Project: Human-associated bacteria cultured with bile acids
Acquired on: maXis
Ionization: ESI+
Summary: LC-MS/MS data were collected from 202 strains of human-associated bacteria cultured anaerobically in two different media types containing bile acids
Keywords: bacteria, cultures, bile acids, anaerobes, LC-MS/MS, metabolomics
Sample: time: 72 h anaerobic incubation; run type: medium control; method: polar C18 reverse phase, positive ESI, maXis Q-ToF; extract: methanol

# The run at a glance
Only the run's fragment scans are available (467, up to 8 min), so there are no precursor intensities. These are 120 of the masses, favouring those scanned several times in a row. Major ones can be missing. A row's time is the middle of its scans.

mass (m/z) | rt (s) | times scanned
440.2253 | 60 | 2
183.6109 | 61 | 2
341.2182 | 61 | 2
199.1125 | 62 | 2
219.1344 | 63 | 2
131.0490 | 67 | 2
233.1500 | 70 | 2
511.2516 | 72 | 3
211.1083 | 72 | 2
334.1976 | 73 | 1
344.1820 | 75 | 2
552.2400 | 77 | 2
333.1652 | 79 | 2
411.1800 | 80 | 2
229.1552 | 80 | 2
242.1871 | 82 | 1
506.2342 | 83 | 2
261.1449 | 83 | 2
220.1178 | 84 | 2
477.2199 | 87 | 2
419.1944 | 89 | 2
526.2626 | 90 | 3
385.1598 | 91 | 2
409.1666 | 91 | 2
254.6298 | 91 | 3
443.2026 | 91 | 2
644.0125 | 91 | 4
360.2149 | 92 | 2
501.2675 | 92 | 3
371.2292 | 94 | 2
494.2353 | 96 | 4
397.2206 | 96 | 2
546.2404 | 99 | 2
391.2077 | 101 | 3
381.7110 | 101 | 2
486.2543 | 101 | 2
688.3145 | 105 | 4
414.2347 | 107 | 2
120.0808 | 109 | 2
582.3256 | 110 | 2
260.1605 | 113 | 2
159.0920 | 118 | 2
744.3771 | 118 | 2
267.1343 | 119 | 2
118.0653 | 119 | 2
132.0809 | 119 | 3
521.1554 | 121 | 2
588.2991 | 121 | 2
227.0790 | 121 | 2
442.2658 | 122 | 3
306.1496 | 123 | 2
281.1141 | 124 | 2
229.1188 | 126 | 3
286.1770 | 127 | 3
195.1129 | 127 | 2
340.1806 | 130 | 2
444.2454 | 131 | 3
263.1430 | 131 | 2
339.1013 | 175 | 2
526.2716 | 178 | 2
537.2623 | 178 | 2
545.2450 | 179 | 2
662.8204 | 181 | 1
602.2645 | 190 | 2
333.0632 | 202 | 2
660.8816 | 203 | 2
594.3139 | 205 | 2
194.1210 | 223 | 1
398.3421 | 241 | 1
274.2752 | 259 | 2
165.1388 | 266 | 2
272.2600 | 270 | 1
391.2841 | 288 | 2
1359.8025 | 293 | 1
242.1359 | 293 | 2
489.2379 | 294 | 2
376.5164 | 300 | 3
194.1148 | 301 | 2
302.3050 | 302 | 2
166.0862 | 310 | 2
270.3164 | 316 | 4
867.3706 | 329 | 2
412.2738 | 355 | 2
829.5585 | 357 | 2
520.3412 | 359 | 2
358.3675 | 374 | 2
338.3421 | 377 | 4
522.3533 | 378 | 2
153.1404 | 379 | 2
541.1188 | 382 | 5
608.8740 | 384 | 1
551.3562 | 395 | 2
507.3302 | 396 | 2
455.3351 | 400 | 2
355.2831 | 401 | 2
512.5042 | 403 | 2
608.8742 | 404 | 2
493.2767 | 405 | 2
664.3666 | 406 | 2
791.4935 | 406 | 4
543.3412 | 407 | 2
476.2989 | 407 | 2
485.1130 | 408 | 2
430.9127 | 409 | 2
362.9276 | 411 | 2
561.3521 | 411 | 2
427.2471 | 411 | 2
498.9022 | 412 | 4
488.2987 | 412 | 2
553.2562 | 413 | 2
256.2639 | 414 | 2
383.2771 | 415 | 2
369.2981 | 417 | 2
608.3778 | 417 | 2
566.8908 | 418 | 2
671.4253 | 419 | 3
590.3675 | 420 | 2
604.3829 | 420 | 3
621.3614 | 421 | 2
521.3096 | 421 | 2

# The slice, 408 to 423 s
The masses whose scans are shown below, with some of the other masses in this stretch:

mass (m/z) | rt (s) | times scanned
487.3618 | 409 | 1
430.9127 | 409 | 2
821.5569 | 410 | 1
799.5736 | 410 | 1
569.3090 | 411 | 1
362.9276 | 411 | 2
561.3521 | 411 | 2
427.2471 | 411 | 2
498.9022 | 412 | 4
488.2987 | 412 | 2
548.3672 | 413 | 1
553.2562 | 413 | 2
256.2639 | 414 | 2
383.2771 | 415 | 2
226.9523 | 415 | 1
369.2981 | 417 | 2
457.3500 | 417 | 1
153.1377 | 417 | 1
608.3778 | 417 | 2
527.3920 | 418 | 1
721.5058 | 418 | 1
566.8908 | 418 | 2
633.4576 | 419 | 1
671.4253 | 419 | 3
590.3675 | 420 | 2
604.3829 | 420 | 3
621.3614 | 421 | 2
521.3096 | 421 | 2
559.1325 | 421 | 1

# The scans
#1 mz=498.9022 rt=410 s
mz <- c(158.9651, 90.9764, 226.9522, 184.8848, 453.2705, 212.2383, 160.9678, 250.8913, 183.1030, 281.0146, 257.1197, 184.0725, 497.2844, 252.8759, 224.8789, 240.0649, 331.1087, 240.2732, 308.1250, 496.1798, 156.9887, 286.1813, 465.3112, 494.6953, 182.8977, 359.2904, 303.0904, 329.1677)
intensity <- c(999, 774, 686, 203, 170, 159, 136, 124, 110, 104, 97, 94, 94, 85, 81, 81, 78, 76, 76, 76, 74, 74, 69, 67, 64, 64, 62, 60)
Reads as salt cluster ion. This scan alone may not settle the call. Confidence 0.65.

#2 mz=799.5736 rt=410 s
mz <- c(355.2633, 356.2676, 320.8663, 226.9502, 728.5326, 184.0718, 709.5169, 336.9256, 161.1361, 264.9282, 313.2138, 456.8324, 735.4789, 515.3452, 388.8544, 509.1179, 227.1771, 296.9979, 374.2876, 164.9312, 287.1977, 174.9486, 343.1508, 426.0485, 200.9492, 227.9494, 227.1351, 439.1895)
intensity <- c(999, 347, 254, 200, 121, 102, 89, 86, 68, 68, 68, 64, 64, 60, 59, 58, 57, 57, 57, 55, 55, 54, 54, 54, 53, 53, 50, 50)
Best ion formula, uncertain: C48H79O9+. This scan alone may not settle the call.

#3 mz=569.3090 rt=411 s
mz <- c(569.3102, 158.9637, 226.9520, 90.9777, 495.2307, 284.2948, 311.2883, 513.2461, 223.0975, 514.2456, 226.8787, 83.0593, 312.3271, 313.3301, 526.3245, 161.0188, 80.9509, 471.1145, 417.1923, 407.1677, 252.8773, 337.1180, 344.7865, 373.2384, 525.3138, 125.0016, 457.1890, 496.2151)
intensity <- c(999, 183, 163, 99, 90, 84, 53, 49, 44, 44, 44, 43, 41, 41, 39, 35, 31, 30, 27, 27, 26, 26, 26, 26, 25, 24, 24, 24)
Best ion formula, uncertain: C31H46NaO8+. This scan alone may not settle the call.

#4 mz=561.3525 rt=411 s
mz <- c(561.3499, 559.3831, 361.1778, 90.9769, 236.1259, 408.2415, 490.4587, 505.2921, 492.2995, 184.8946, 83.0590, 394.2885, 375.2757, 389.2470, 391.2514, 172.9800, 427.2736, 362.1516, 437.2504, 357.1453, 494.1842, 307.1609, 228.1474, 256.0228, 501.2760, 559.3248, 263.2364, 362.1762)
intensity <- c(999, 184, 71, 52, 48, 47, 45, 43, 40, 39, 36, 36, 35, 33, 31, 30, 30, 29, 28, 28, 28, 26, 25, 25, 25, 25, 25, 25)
Best ion formula, uncertain: C29H50N2NaO7+. This scan alone may not settle the call.

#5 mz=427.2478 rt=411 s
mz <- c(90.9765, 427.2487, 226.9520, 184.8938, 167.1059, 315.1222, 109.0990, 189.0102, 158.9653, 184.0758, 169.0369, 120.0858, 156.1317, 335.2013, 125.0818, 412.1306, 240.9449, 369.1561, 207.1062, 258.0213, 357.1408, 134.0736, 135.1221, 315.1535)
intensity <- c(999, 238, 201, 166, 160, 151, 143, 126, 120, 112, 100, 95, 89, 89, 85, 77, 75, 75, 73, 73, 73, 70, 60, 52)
Best ion formula, uncertain: C24H36NaO5+. This scan alone may not settle the call. Much of the strong signal is not assigned to this ion.

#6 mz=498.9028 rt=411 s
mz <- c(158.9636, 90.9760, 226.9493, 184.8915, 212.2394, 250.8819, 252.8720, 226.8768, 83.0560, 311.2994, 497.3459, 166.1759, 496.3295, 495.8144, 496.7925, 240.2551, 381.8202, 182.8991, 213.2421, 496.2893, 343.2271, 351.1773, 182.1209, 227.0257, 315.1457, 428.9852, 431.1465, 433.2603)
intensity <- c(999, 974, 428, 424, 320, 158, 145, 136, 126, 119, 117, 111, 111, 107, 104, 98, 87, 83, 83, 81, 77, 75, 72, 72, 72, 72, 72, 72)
Reads as salt cluster ion. This scan alone may not settle the call. Confidence 0.73.

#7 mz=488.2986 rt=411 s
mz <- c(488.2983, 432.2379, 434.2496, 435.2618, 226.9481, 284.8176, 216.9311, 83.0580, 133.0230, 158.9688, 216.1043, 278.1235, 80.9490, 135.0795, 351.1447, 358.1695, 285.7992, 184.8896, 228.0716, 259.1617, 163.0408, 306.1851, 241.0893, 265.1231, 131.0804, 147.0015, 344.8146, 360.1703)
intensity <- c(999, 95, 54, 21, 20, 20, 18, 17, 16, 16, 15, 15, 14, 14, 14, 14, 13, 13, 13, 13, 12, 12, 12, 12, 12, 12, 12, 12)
Best ion formula, uncertain: C26H43NNaO6+.

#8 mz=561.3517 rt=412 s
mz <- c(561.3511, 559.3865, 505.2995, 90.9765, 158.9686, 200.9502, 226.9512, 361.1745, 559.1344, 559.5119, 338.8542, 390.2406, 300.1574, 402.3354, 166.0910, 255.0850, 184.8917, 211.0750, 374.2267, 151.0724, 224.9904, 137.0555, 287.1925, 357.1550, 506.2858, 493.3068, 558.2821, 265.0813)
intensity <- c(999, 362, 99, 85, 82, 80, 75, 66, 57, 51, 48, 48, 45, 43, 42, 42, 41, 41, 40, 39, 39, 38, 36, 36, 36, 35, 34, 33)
Best ion formula, uncertain: C29H50N2NaO7+. This scan alone may not settle the call.

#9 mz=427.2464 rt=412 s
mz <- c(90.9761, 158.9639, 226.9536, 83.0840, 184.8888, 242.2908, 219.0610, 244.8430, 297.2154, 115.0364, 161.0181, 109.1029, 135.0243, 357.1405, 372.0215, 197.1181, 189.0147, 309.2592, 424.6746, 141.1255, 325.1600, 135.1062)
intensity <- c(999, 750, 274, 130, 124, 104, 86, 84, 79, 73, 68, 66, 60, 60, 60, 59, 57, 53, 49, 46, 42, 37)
Best ion formula, uncertain: C24H36NaO5+. This scan alone may not settle the call. Much of the strong signal is not assigned to this ion.

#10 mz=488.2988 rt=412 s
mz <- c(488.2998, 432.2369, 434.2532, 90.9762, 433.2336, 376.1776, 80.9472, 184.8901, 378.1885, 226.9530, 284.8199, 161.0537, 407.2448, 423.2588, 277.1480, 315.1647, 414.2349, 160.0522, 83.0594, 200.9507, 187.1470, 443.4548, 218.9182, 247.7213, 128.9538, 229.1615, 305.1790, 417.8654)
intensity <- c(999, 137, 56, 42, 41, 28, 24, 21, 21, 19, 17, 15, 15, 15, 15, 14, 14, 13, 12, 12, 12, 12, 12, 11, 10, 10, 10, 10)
Best ion formula, uncertain: C26H43NNaO6+.

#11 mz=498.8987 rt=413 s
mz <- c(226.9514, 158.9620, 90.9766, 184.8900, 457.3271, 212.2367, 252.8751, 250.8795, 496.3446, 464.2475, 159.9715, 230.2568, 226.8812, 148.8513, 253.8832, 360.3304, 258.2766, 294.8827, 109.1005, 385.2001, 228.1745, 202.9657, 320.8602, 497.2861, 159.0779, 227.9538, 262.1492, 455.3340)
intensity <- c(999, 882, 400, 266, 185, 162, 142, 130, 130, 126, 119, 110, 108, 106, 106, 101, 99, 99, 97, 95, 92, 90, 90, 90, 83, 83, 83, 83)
Reads as salt cluster ion. This scan alone may not settle the call. Confidence 0.51.

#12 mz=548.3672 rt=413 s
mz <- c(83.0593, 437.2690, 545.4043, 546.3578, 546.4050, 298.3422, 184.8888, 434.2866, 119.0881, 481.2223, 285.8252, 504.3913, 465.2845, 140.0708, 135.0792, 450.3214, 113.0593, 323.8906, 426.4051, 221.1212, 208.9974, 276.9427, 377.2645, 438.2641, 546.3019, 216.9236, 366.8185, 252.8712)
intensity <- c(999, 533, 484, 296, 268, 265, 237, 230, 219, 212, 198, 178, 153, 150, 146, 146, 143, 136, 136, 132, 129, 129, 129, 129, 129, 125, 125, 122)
Low-mass fragments fit 140.0708 C7H10NO2+.

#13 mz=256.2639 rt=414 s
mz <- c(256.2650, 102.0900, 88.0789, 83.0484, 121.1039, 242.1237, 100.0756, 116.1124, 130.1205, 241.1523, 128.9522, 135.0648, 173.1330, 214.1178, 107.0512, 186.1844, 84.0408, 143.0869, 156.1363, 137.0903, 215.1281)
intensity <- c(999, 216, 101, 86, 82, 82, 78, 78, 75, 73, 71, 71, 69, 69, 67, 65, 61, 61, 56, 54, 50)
Composition C16H34NO+; not identified further. This scan alone may not settle the call.

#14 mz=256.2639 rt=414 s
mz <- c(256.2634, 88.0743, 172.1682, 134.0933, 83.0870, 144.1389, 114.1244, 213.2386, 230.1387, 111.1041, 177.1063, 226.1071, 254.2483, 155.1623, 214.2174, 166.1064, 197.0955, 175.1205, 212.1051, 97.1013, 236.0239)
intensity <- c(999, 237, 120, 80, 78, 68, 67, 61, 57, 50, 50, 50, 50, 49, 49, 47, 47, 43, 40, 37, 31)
Composition C16H34NO+; not identified further. This scan alone may not settle the call.

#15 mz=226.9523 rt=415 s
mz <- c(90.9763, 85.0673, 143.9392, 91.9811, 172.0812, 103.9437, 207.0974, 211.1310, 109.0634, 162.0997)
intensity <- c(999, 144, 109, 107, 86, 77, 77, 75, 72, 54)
Reads as salt cluster ion. This scan alone may not settle the call. Confidence 0.95.

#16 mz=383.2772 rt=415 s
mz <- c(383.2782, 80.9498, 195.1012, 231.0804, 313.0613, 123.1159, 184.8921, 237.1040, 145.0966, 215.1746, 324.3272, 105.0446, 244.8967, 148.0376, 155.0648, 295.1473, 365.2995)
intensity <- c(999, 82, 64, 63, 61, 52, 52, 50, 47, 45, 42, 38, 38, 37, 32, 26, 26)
Best ion formula, uncertain: C22H39O5+. This scan alone may not settle the call.

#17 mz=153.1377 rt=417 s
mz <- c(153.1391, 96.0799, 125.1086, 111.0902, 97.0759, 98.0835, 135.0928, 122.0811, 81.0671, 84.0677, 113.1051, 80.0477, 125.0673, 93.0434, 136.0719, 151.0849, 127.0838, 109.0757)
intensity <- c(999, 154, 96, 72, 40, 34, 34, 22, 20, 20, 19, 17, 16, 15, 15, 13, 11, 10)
Best ion formula, uncertain: C9H17N2+. This scan alone may not settle the call.

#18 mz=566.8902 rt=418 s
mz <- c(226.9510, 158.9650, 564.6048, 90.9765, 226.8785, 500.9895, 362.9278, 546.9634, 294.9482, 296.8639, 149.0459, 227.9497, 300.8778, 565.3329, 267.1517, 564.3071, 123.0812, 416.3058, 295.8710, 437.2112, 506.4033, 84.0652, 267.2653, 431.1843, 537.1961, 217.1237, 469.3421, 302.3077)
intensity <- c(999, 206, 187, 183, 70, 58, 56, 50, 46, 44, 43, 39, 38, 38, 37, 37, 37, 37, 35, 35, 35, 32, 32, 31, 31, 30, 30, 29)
Reads as salt cluster ion. This scan alone may not settle the call. Confidence 0.80.

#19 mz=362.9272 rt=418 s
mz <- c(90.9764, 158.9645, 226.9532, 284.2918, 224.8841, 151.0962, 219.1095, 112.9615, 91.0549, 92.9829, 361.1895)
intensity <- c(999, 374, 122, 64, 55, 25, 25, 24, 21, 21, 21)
Reads as salt cluster ion. Confidence 0.80.

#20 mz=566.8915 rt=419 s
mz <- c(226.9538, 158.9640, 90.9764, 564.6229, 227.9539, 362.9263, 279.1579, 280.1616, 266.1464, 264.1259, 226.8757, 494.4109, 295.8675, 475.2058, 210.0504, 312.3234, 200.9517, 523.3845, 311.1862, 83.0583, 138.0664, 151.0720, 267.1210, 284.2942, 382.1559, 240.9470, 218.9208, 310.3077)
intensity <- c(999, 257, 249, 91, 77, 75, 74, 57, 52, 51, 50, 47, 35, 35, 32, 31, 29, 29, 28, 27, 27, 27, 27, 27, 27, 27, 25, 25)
Reads as salt cluster ion. Confidence 0.80.

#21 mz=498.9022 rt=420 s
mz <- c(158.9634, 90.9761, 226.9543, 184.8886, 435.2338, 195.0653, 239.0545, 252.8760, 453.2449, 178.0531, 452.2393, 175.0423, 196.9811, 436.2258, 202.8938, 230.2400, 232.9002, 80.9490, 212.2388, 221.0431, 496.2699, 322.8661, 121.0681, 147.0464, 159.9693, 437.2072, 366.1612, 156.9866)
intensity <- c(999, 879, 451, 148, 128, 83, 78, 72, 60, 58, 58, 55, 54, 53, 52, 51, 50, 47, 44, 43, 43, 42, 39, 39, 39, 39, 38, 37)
Reads as salt cluster ion. Confidence 0.80.

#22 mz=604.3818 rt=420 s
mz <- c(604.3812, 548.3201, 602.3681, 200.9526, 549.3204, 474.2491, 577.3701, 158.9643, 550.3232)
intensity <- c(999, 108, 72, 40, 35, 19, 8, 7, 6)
Candidate ion formulas, none certain: C32H55NNaO8+ 0.34. Precursor loses C4H8 to 548.3201.

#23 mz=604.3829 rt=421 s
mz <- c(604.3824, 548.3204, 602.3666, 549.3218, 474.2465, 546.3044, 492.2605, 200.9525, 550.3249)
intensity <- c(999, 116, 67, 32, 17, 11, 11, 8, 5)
Candidate ion formulas, none certain: C32H55NNaO8+ 0.14. Precursor loses C4H8 to 548.3204.

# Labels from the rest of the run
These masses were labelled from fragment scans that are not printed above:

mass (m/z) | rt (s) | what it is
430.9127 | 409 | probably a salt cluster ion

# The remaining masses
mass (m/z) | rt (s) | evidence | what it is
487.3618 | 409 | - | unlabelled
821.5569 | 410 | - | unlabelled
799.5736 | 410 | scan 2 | tentatively C48H79O9+
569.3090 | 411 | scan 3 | tentatively C31H46NaO8+
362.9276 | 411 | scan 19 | probably a salt cluster ion
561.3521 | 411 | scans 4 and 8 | tentatively C29H50N2NaO7+
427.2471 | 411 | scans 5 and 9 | tentatively C24H36NaO5+ (the spectrum may be mixed)
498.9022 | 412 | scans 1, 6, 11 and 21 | probably a salt cluster ion
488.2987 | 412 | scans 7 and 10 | tentatively C26H43NNaO6+
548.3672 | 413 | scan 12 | unlabelled
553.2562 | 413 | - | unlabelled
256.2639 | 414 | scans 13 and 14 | probably C16H34NO+
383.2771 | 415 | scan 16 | tentatively C22H39O5+
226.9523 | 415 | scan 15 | probably a salt cluster ion
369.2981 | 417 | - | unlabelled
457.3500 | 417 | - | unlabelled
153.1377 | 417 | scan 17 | tentatively C9H17N2+
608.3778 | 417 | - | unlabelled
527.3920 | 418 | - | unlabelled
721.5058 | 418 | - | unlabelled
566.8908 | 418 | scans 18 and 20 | probably a salt cluster ion
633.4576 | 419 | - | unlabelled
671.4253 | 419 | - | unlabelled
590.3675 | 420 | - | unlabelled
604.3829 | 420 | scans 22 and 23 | unlabelled
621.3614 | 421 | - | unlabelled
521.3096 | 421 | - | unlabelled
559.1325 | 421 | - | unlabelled